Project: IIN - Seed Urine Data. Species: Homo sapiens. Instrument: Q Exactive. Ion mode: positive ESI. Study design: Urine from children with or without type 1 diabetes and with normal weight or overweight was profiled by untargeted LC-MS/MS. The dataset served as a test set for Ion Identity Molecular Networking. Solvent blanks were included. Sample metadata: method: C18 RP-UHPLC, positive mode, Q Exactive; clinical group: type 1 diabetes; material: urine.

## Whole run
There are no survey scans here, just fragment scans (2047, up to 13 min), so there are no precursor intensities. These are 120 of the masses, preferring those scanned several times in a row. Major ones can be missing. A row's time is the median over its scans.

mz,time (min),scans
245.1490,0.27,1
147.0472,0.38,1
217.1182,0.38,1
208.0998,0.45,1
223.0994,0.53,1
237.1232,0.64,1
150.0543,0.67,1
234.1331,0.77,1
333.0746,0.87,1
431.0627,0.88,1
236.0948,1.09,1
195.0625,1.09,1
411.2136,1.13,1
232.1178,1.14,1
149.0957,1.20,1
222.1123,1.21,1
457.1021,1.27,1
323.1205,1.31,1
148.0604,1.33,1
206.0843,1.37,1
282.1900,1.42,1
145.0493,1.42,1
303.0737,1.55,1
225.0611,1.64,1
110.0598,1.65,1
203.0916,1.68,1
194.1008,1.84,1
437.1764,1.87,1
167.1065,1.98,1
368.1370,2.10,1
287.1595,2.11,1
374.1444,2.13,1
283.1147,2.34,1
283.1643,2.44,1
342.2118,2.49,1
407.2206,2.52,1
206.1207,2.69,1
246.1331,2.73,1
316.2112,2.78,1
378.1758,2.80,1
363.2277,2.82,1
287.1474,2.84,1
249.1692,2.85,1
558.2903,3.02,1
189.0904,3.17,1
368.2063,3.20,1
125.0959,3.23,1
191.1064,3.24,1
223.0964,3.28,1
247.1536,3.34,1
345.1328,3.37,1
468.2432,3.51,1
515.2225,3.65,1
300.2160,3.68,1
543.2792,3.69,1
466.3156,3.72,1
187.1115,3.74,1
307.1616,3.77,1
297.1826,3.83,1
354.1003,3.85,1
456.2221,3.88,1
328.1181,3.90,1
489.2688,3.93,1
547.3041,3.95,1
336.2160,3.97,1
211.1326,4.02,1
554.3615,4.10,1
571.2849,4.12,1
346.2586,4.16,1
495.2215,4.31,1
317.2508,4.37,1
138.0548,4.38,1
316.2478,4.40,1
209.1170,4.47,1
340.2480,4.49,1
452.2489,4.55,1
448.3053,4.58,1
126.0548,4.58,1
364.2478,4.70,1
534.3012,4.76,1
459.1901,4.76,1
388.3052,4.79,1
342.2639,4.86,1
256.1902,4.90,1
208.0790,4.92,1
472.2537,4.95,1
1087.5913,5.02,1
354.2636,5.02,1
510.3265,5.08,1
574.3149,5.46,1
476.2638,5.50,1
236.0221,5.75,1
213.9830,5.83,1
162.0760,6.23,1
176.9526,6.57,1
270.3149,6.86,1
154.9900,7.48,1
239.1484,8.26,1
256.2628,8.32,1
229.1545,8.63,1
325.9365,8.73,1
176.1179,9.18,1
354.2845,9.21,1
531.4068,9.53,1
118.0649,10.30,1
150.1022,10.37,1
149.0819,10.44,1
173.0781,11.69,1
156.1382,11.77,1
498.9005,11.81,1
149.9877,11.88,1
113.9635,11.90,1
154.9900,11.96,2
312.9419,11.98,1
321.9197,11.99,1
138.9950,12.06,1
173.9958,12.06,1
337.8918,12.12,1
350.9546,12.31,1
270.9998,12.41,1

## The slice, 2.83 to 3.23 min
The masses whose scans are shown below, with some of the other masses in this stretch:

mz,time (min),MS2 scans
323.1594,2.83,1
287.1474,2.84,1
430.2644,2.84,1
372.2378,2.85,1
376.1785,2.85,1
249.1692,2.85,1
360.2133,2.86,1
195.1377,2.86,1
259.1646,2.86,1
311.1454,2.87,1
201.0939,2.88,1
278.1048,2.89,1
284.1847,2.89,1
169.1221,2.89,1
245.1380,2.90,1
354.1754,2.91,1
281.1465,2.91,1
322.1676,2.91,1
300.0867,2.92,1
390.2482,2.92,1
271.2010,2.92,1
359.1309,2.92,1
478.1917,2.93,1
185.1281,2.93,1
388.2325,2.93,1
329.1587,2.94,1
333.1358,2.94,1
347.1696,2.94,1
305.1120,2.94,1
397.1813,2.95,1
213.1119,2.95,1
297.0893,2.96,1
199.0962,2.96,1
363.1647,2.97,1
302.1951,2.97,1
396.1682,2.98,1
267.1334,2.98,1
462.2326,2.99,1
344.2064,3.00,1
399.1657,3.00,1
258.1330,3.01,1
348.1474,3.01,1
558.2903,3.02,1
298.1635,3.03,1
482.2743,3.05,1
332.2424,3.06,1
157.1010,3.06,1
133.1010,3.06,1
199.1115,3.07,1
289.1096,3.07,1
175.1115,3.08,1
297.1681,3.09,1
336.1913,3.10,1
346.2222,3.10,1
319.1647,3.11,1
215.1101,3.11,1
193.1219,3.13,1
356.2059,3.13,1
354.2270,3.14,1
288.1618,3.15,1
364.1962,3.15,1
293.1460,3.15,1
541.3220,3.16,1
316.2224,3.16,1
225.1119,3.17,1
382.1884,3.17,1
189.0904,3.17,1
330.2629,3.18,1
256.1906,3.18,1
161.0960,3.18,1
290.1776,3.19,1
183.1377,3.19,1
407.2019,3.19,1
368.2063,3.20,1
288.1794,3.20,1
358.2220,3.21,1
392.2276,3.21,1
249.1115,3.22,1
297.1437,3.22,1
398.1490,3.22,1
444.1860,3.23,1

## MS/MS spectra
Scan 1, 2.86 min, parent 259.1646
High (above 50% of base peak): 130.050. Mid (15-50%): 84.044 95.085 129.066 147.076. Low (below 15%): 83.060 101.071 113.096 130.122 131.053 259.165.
Tentatively 4-methylhexanoylglutamine, CCC(C)CCC(=O)NC(CCC(N)=O)C(=O)O or a related isomer (C12H22N2O4, [M+H]+). Estimated probability 0.53. Class: Carboxylic acids and derivatives.
Peak formulas, by exact mass:
259.165: precursor
147.076: C5H11N2O3+
130.122: C7H16NO+
130.050: C5H8NO3+
129.066: C5H9N2O2+
101.071: C4H9N2O+
95.085: C7H11+
84.044: C4H6NO+
83.060: C4H7N2+

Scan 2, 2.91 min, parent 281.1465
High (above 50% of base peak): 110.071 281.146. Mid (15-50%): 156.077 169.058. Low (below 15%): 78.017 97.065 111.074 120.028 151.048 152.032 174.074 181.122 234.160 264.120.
Comes out with scan 1, and the two masses fit one molecule, C12H22N2O4, as [M+H]+ there and [M+Na]+ here. So this ion is probably C12H22N2NaO4+.

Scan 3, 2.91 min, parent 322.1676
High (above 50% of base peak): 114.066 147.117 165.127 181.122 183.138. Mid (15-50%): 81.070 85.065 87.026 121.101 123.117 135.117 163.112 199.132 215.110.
C14H28NO5S+; most likely C14H27NO5S as [M+H]+. No structure assigned. Estimated probability 0.95. Class: Carboxylic acids and derivatives.
Peak formulas, by exact mass:
215.110: C11H19O2S+
199.132: C11H19O3+
183.138: C11H19O2+
181.122: C11H17O2+
165.127: C11H17O+
163.112: C11H15O+
147.117: C11H15+
135.117: C10H15+
123.117: C9H15+
121.101: C9H13+
87.026: C4H7S+
85.065: C5H9O+
81.070: C6H9+

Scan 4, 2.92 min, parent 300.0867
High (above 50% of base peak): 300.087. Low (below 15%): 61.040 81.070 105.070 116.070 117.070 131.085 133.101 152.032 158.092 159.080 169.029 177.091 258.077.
C11H19NNaO5S+; most likely C11H19NO5S as [M+Na]+. No structure assigned. Estimated probability 0.91. Class: Carboxylic acids and derivatives. This ion alone may not settle the call.
Peak formulas, by exact mass:
300.087: precursor
258.077: C9H17NNaO4S+ (loss of C2H2O)
169.029: C6H10NaO2S+
159.080: C11H11O+
152.032: C5H7NNaO3+
133.101: C10H13+
131.085: C10H11+
117.070: C9H9+
116.070: C5H10NO2+
105.070: C8H9+
81.070: C6H9+

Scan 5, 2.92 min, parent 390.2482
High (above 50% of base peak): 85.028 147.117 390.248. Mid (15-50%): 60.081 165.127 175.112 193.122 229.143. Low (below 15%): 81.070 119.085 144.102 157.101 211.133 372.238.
C19H36NO7+; most likely C19H35NO7 as [M+H]+. No structure assigned. Estimated probability 0.98.
Peak formulas, by exact mass:
390.248: precursor
372.238: C19H34NO6+ (loss of H2O)
229.143: C12H21O4+
211.133: C12H19O3+
193.122: C12H17O2+
175.112: C12H15O+
165.127: C11H17O+
157.101: C12H13+
147.117: C11H15+
144.102: C7H14NO2+
119.085: C9H11+
85.028: C4H5O2+
81.070: C6H9+
60.081: C3H10N+

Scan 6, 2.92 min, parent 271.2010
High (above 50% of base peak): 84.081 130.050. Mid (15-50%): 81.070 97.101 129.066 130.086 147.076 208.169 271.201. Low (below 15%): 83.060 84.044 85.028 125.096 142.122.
Tentative composition C14H27N2O3+. Estimated probability 0.51.
Peak formulas, by exact mass:
271.201: precursor
208.169: C13H22NO+ (loss of CH5NO2)
147.076: C5H11N2O3+
142.122: C8H16NO+
130.086: C6H12NO2+
130.050: C5H8NO3+
129.066: C5H9N2O2+
125.096: C8H13O+
97.101: C7H13+
85.028: C4H5O2+
84.081: C5H10N+
84.044: C4H6NO+
83.060: C4H7N2+
81.070: C6H9+

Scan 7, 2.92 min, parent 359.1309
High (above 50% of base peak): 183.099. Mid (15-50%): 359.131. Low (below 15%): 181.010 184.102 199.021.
C14H24NaO9+; most likely C14H24O9 as [M+Na]+. No structure assigned. Estimated probability 0.99.
Peak formulas, by exact mass:
359.131: precursor
199.021: C6H8NaO6+
183.099: C8H16NaO3+

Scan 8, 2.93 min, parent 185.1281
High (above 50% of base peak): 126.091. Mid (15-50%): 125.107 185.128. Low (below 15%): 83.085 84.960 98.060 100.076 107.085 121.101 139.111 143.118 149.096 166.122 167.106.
Tentatively N-[3-(2-oxopyrrolidin-1-yl)propyl]acetamide, CC(=O)NCCCN1CCCC1=O or a related isomer (C9H16N2O2, [M+H]+). Estimated probability 0.50.
Ranked candidates for C9H16N2O2 [M+H]+:
N-[3-(2-oxopyrrolidin-1-yl)propyl]acetamide, CC(=O)NCCCN1CCCC1=O (0.29)
something else (0.71)
Peak formulas, by exact mass:
185.128: precursor
143.118: C7H15N2O+ (loss of C2H2O)
126.091: C7H12NO+ (loss of C2H5NO)
125.107: C7H13N2+ (loss of C2H4O2)
107.085: C8H11+ (loss of CH6N2O2)
100.076: C5H10NO+ (loss of C4H7NO)
98.060: C5H8NO+ (loss of C4H9NO)
83.085: C6H11+

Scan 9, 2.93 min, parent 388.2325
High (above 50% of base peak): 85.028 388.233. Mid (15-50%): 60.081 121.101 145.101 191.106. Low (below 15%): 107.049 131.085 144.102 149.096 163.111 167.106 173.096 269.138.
C19H34NO7+; most likely C19H33NO7 as [M+H]+. No structure assigned. Estimated probability 0.97. Class: Fatty Acyls.
Peak formulas, by exact mass:
388.233: precursor
269.138: C14H21O5+
191.106: C12H15O2+
173.096: C12H13O+
167.106: C10H15O2+
163.111: C11H15O+
149.096: C10H13O+
145.101: C11H13+
144.102: C7H14NO2+
131.085: C10H11+
121.101: C9H13+
107.049: C7H7O+
85.028: C4H5O2+
60.081: C3H10N+

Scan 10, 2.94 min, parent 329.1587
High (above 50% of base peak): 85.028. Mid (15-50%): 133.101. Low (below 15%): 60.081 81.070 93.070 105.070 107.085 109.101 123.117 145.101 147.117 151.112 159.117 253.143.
The ion is C16H25O7+. Estimated probability 0.98.
Peak formulas, by exact mass:
253.143: C14H21O4+ (loss of C2H4O3)
159.117: C12H15+
151.112: C10H15O+
147.117: C11H15+
145.101: C11H13+
133.101: C10H13+
123.117: C9H15+
109.101: C8H13+
107.085: C8H11+
105.070: C8H9+
93.070: C7H9+
85.028: C4H5O2+
81.070: C6H9+

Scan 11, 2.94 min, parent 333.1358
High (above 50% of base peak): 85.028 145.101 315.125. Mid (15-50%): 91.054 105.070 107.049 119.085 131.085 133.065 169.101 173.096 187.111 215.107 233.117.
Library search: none. Tentative formulas, best first: C18H22ClN2O2+, score 0.63; C15H25O6S+, score 0.22; C17H22N2O3P+, score 0.14. Top candidate: [M+H]+ of C18H21ClN2O2. Under C18H22ClN2O2+: assigned product ions: 315.125 C18H20ClN2O+, 215.107 C14H15O2+, 187.111 C13H15O+, 173.096 C12H13O+, 169.101 C13H13+, 145.101 C11H13+, 133.065 C9H9O+, 131.085 C10H11+, 119.085 C9H11+, 107.049 C7H7O+, 105.070 C8H9+, 91.054 C7H7+, 85.028 C4H5O2+. Precursor loses H2O to 315.125.

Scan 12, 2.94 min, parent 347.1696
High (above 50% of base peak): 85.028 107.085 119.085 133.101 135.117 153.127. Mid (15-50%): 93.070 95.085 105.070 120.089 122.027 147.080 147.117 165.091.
C16H27O8+; most likely C16H26O8 as [M+H]+. No structure assigned. Estimated probability 0.84.
Peak formulas, by exact mass:
165.091: C10H13O2+
153.127: C10H17O+
147.117: C11H15+
147.080: C10H11O+
135.117: C10H15+
133.101: C10H13+
119.085: C9H11+
107.085: C8H11+
105.070: C8H9+
95.085: C7H11+
93.070: C7H9+
85.028: C4H5O2+

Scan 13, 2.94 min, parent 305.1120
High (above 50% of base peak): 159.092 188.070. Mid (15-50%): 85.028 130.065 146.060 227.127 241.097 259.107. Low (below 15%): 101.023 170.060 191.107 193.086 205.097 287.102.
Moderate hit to 2-(3-carboxypropanoylamino)-3-indol-3-ylpropanoic acid, O=C(O)CCC(O)=NC(Cc1c[nH]c2ccccc12)C(=O)O; C15H16N2O5 as [M+H]+. The formula is firmer than the structure.
Peak formulas, by exact mass:
287.102: C15H15N2O4+ (loss of H2O)
259.107: C14H15N2O3+ (loss of CH2O2)
241.097: C14H13N2O2+ (loss of CH2O2 + H2O)
205.097: C11H13N2O2+
188.070: C11H10NO2+
170.060: C11H8NO+
159.092: C10H11N2+
146.060: C9H8NO+
130.065: C9H8N+
101.023: C4H5O3+

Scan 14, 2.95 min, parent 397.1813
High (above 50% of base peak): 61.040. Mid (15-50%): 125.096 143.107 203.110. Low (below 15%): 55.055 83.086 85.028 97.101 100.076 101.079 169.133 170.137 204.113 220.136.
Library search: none. Tentative formulas, best first: C16H33N2O5S2+, score 0.09. Fragments with one fitting formula: 143.107 C8H15O2+, 125.096 C8H13O+, 100.076 C5H10NO+, 97.101 C7H13+.

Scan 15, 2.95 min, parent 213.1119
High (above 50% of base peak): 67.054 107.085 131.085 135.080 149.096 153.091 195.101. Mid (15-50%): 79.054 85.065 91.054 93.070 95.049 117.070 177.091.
Level 4: C11H17O4+.
Peak formulas, by exact mass:
195.101: C11H15O3+ (loss of H2O)
177.091: C11H13O2+ (loss of 2 H2O)
153.091: C9H13O2+ (loss of C2H4O2)
149.096: C10H13O+ (loss of CH2O2 + H2O)
135.080: C9H11O+ (loss of C2H6O3)
131.085: C10H11+
117.070: C9H9+
107.085: C8H11+
95.049: C6H7O+
93.070: C7H9+
91.054: C7H7+
85.065: C5H9O+
79.054: C6H7+
67.054: C5H7+

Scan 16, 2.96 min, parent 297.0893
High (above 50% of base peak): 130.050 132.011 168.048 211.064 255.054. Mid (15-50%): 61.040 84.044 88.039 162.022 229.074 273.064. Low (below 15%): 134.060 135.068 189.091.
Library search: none. No formula scored well. Precursor loses C5H7NO3 to 168.048. Fragments with one fitting formula: 130.050 C5H8NO3+, 88.039 C3H6NO2+, 84.044 C4H6NO+.

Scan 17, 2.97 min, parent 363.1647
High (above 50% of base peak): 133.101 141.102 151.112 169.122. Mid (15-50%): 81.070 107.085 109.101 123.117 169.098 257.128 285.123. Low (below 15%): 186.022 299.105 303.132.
Tentative composition C16H27O9+. Estimated probability 0.78.
Peak formulas, by exact mass:
169.122: C10H17O2+
151.112: C10H15O+
133.101: C10H13+
123.117: C9H15+
109.101: C8H13+
107.085: C8H11+
81.070: C6H9+

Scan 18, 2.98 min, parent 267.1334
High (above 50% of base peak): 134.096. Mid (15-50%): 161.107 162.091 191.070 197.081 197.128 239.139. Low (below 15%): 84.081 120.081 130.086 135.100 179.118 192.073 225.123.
C13H19N2O4+; most likely C13H18N2O4 as [M+H]+. No structure assigned. Estimated probability 0.70. Class: Carboxylic acids and derivatives.
Ranked candidates for C13H18N2O4 [M+H]+:
CC(=O)NC(CCCCn1cccc1C=O)C(=O)O (in silico) (0.13)
something else (0.87)
Peak formulas, by exact mass:
239.139: C12H19N2O3+ (loss of CO)
225.123: C11H17N2O3+ (loss of C2H2O)
197.128: C10H17N2O2+ (loss of C3H2O2)
197.081: C10H13O4+ (loss of C3H6N2)
191.070: C11H11O3+ (loss of C2H8N2O)
162.091: C10H12NO+
161.107: C10H13N2+
134.096: C9H12N+
84.081: C5H10N+

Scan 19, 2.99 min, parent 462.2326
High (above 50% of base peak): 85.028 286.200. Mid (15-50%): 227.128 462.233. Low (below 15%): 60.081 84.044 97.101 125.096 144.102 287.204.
C21H36NO10+; most likely C21H35NO10 as [M+H]+. No structure assigned. Estimated probability 0.86. Class: Fatty Acyls.
Peak formulas, by exact mass:
462.233: precursor
286.200: C15H28NO4+
227.128: C12H19O4+
97.101: C7H13+
85.028: C4H5O2+
60.081: C3H10N+

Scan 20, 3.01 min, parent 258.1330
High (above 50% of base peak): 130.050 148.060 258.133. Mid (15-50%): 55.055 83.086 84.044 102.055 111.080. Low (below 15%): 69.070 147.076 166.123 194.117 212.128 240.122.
Tentatively 2-[[(E)-hept-2-enoyl]amino]pentanedioic acid, CCCCC=CC(=O)NC(CCC(=O)O)C(=O)O or a related isomer (C12H19NO5, [M+H]+). Estimated probability 0.51.
Ranked candidates for C12H19NO5 [M+H]+:
2-[[(E)-hept-2-enoyl]amino]pentanedioic acid, CCCCC=CC(=O)NC(CCC(=O)O)C(=O)O (0.41)
2-(cyclohexanecarbonylamino)pentanedioic acid, O=C(O)CCC(NC(=O)C1CCCCC1)C(=O)O (0.05)
something else (0.54)
Peak formulas, by exact mass:
258.133: precursor
240.122: C12H18NO4+ (loss of H2O)
212.128: C11H18NO3+ (loss of CH2O2)
194.117: C11H16NO2+ (loss of CH2O2 + H2O)
166.123: C10H16NO+ (loss of C2H4O4)
148.060: C5H10NO4+
130.050: C5H8NO3+
111.080: C7H11O+
102.055: C4H8NO2+
84.044: C4H6NO+
83.086: C6H11+
69.070: C5H9+
55.055: C4H7+

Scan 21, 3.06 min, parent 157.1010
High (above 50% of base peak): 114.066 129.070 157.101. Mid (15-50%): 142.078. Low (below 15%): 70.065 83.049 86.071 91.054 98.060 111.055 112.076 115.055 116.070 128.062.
The ion is C12H13+. Possibly formed in the source.

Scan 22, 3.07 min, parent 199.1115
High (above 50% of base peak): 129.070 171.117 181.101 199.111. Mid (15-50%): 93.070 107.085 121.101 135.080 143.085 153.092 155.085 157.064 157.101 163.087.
The ion is C14H15O+. Estimated probability 1.00.
Peak formulas, by exact mass:
199.111: precursor
181.101: C14H13+ (loss of H2O)
171.117: C13H15+ (loss of CO)
157.101: C12H13+ (loss of C2H2O)
157.064: C11H9O+ (loss of C3H6)
155.085: C12H11+ (loss of C2H4O)
143.085: C11H11+ (loss of C3H4O)
135.080: C9H11O+ (loss of C5H4)
129.070: C10H9+ (loss of C4H6O)
107.085: C8H11+ (loss of C6H4O)
93.070: C7H9+

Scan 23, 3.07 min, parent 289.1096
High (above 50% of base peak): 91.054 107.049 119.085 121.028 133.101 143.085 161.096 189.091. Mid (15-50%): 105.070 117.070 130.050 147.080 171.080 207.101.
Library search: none. Tentative formulas, best first: C16H18ClN2O+, score 0.81. Top candidate: [M+H]+ of C16H17ClN2O. Under C16H18ClN2O+: assigned product ions: 171.080 C12H11O+, 161.096 C11H13O+, 147.080 C10H11O+, 143.085 C11H11+, 133.101 C10H13+, 119.085 C9H11+, 117.070 C9H9+, 107.049 C7H7O+, 105.070 C8H9+, 91.054 C7H7+.

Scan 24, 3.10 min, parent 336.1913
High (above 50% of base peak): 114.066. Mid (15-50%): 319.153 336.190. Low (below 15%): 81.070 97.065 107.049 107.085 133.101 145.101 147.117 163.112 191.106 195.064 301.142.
Tentative composition C17H26N3O4+. Estimated probability 0.84.
Peak formulas, by exact mass:
336.190: precursor
191.106: C12H15O2+
163.112: C11H15O+
147.117: C11H15+
145.101: C11H13+
133.101: C10H13+
114.066: C4H8N3O+
107.085: C8H11+
107.049: C7H7O+
97.065: C6H9O+
81.070: C6H9+

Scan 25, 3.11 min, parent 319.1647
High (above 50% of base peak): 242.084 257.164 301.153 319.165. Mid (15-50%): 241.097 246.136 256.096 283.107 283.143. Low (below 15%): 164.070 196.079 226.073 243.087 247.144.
Tentative composition C17H23N2O4+. Estimated probability 0.57.
Peak formulas, by exact mass:
319.165: precursor
301.153: C17H21N2O3+ (loss of H2O)
283.143: C17H19N2O2+ (loss of 2 H2O)
257.164: C16H21N2O+ (loss of CH2O3)
256.096: C15H14NO3+
247.144: C14H19N2O2+ (loss of C3H4O2)
246.136: C14H18N2O2+•
241.097: C14H13N2O2+
164.070: C9H10NO2+

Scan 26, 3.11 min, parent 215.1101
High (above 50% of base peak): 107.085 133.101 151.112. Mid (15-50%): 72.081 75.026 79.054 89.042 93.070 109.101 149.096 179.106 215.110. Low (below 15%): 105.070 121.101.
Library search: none. No formula scored well. Fragments with one fitting formula: 151.112 C10H15O+, 121.101 C9H13+, 109.101 C8H13+, 107.085 C8H11+, 93.070 C7H9+, 79.054 C6H7+.

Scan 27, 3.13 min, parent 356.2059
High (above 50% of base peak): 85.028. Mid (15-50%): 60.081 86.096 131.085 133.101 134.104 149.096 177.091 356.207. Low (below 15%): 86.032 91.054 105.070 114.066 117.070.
acylcarnitine; CAR 11:3;O2; C18H29NO6; [M+H]+.
Peak formulas, by exact mass:
356.207: precursor
177.091: C11H13O2+
149.096: C10H13O+
133.101: C10H13+
131.085: C10H11+
117.070: C9H9+
105.070: C8H9+
91.054: C7H7+
86.096: C5H12N+
85.028: C4H5O2+
60.081: C3H10N+

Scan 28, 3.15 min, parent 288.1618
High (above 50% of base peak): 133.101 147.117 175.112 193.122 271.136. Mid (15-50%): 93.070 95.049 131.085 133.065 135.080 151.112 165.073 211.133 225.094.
Level 4: C14H26NO3S+.
Peak formulas, by exact mass:
271.136: C14H23O3S+ (loss of NH3)
225.094: C12H17O2S+
211.133: C12H19O3+ (loss of C2H7NS)
193.122: C12H17O2+
175.112: C12H15O+
151.112: C10H15O+
147.117: C11H15+
135.080: C9H11O+
133.101: C10H13+
133.065: C9H9O+
131.085: C10H11+
95.049: C6H7O+
93.070: C7H9+

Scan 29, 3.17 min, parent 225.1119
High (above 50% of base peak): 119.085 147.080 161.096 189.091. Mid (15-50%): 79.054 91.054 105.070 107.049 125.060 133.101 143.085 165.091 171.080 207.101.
The ion is C12H17O4+. Estimated probability 1.00.
Peak formulas, by exact mass:
207.101: C12H15O3+ (loss of H2O)
189.091: C12H13O2+ (loss of 2 H2O)
171.080: C12H11O+ (loss of 3 H2O)
165.091: C10H13O2+ (loss of C2H4O2)
161.096: C11H13O+ (loss of CH2O2 + H2O)
147.080: C10H11O+ (loss of C2H6O3)
143.085: C11H11+
133.101: C10H13+ (loss of C2H4O4)
125.060: C7H9O2+
119.085: C9H11+
107.049: C7H7O+
105.070: C8H9+
91.054: C7H7+
79.054: C6H7+

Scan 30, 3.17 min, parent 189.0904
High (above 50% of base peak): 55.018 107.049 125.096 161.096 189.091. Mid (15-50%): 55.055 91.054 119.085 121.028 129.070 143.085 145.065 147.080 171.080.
The ion is C12H13O2+. Estimated probability 0.99.
Peak formulas, by exact mass:
189.091: precursor
171.080: C12H11O+ (loss of H2O)
161.096: C11H13O+ (loss of CO)
147.080: C10H11O+ (loss of C2H2O)
145.065: C10H9O+ (loss of C2H4O)
143.085: C11H11+ (loss of CH2O2)
129.070: C10H9+ (loss of C2H4O2)
121.028: C7H5O2+ (loss of C5H8)
119.085: C9H11+ (loss of C3H2O2)
107.049: C7H7O+ (loss of C5H6O)
91.054: C7H7+ (loss of C5H6O2)
55.055: C4H7+
55.018: C3H3O+

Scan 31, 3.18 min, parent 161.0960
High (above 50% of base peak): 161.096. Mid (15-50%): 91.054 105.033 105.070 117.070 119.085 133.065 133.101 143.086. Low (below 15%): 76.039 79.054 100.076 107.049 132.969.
The ion is C11H13O+. Estimated probability 0.98.
Peak formulas, by exact mass:
161.096: precursor
143.086: C11H11+ (loss of H2O)
133.101: C10H13+ (loss of CO)
133.065: C9H9O+ (loss of C2H4)
119.085: C9H11+ (loss of C2H2O)
117.070: C9H9+ (loss of C2H4O)
107.049: C7H7O+ (loss of C4H6)
105.070: C8H9+ (loss of C3H4O)
105.033: C7H5O+ (loss of C4H8)
91.054: C7H7+ (loss of C4H6O)
79.054: C6H7+ (loss of C5H6O)

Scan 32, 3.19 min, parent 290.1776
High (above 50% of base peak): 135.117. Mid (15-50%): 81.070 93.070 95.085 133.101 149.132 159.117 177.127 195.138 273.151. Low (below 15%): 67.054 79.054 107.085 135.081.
The ion is C14H28NO3S+. Estimated probability 0.98.
Peak formulas, by exact mass:
273.151: C14H25O3S+ (loss of NH3)
195.138: C12H19O2+
177.127: C12H17O+
159.117: C12H15+
149.132: C11H17+
135.117: C10H15+
135.081: C9H11O+
133.101: C10H13+
107.085: C8H11+
95.085: C7H11+
93.070: C7H9+
81.070: C6H9+
79.054: C6H7+
67.054: C5H7+

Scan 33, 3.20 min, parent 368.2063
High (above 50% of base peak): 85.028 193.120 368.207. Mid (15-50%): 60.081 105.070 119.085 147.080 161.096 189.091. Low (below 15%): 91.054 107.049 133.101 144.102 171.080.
The ion is C19H30NO6+. Estimated probability 0.98. Class: Fatty Acyls.
Peak formulas, by exact mass:
368.207: precursor
189.091: C12H13O2+
171.080: C12H11O+
161.096: C11H13O+
147.080: C10H11O+
144.102: C7H14NO2+
133.101: C10H13+
119.085: C9H11+
107.049: C7H7O+
105.070: C8H9+
91.054: C7H7+
85.028: C4H5O2+
60.081: C3H10N+

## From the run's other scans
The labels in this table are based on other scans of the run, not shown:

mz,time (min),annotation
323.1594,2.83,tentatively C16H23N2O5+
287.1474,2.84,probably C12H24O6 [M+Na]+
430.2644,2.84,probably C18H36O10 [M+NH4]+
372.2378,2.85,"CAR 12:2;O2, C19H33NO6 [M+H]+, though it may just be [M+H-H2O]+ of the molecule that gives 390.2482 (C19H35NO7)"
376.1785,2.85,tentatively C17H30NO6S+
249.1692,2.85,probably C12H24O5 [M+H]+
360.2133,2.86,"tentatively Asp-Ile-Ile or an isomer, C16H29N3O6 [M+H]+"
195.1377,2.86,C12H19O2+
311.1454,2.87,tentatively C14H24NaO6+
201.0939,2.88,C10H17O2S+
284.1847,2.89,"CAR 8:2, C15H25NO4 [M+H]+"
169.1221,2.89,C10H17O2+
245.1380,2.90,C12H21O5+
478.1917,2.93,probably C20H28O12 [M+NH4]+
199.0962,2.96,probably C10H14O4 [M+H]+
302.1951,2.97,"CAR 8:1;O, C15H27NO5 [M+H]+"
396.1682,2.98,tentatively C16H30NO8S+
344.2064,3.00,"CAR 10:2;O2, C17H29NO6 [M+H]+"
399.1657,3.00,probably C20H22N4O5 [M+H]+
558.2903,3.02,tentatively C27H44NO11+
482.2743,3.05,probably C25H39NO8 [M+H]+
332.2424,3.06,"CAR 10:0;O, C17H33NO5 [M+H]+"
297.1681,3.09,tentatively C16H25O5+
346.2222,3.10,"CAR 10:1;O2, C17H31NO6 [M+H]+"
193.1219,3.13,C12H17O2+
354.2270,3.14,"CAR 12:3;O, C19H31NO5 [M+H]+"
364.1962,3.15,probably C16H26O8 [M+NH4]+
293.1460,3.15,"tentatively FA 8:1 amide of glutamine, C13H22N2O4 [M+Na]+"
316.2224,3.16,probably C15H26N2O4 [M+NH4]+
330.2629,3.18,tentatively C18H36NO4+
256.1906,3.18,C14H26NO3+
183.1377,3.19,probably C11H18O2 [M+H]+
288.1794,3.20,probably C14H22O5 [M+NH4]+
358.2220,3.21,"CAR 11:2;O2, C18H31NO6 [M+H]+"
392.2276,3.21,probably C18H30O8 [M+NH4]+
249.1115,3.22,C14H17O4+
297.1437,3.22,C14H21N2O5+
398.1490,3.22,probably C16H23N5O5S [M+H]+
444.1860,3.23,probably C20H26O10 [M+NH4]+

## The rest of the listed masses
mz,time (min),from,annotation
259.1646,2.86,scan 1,"tentatively 4-methylhexanoylglutamine or an isomer, C12H22N2O4 [M+H]+"
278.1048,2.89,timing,probably [M+H]+ of the molecule that gives 300.0867 (C11H19NO5S)
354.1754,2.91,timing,probably [M+NH4]+ of the molecule that gives 359.1309 (C14H24O9)
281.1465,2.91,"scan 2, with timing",probably [M+Na]+ of the molecule that gives 259.1646 (tentatively 4-methylhexanoylglutamine or an isomer)
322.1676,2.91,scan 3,probably C14H27NO5S [M+H]+
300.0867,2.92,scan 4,probably C11H19NO5S [M+Na]+
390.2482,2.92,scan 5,probably C19H35NO7 [M+H]+
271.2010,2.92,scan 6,tentatively C14H27N2O3+
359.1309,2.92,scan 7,probably C14H24O9 [M+Na]+
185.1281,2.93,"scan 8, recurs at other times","tentatively N-[3-(2-oxopyrrolidin-1-yl)propyl]acetamide or an isomer, C9H16N2O2 [M+H]+ (perhaps background, or a peak's tail)"
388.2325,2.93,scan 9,probably C19H33NO7 [M+H]+
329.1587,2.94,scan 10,C16H25O7+
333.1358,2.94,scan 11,not assigned
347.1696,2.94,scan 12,probably C16H26O8 [M+H]+
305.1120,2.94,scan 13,"tentatively 2-(3-carboxypropanoylamino)-3-indol-3-ylpropanoic acid or an isomer, C15H16N2O5 [M+H]+"
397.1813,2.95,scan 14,not assigned
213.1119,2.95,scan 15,C11H17O4+
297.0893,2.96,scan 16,not assigned
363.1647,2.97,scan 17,tentatively C16H27O9+
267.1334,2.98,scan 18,probably C13H18N2O4 [M+H]+
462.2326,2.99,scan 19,probably C21H35NO10 [M+H]+
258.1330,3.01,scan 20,"tentatively 2-[[(E)-hept-2-enoyl]amino]pentanedioic acid or an isomer, C12H19NO5 [M+H]+"
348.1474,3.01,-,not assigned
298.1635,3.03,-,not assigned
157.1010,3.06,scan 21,probably C12H13+
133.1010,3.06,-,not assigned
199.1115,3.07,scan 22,C14H15O+
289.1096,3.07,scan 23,not assigned
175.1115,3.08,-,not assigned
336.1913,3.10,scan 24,tentatively C17H26N3O4+
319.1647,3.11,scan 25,tentatively C17H23N2O4+
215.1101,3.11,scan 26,not assigned
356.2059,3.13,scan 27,"CAR 11:3;O2, C18H29NO6 [M+H]+"
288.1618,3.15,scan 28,C14H26NO3S+
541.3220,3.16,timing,probably [2M+H]+ of the molecule that gives 293.1460 (tentatively FA 8:1 amide of glutamine)
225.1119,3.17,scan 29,C12H17O4+
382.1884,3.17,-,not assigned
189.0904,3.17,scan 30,C12H13O2+
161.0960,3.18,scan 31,C11H13O+
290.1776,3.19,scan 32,C14H28NO3S+
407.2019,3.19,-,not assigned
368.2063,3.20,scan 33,C19H30NO6+

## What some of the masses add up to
- At 2.86 min, 2 masses probably come from one molecule, tentatively 4-methylhexanoylglutamine or an isomer (C12H22N2O4): 259.1646 [M+H]+ and 281.1465 [M+Na]+.
- At 2.92 min, 2 masses probably come from one molecule, C11H19NO5S: 300.0867 [M+Na]+ and 278.1048 [M+H]+.
- At 2.92 min, 2 masses probably come from one molecule, C14H24O9: 359.1309 [M+Na]+ and 354.1754 [M+NH4]+.
- At 3.15 min, 2 masses probably come from one molecule, tentatively FA 8:1 amide of glutamine (C13H22N2O4): 293.1460 [M+Na]+ and 541.3220 [2M+H]+.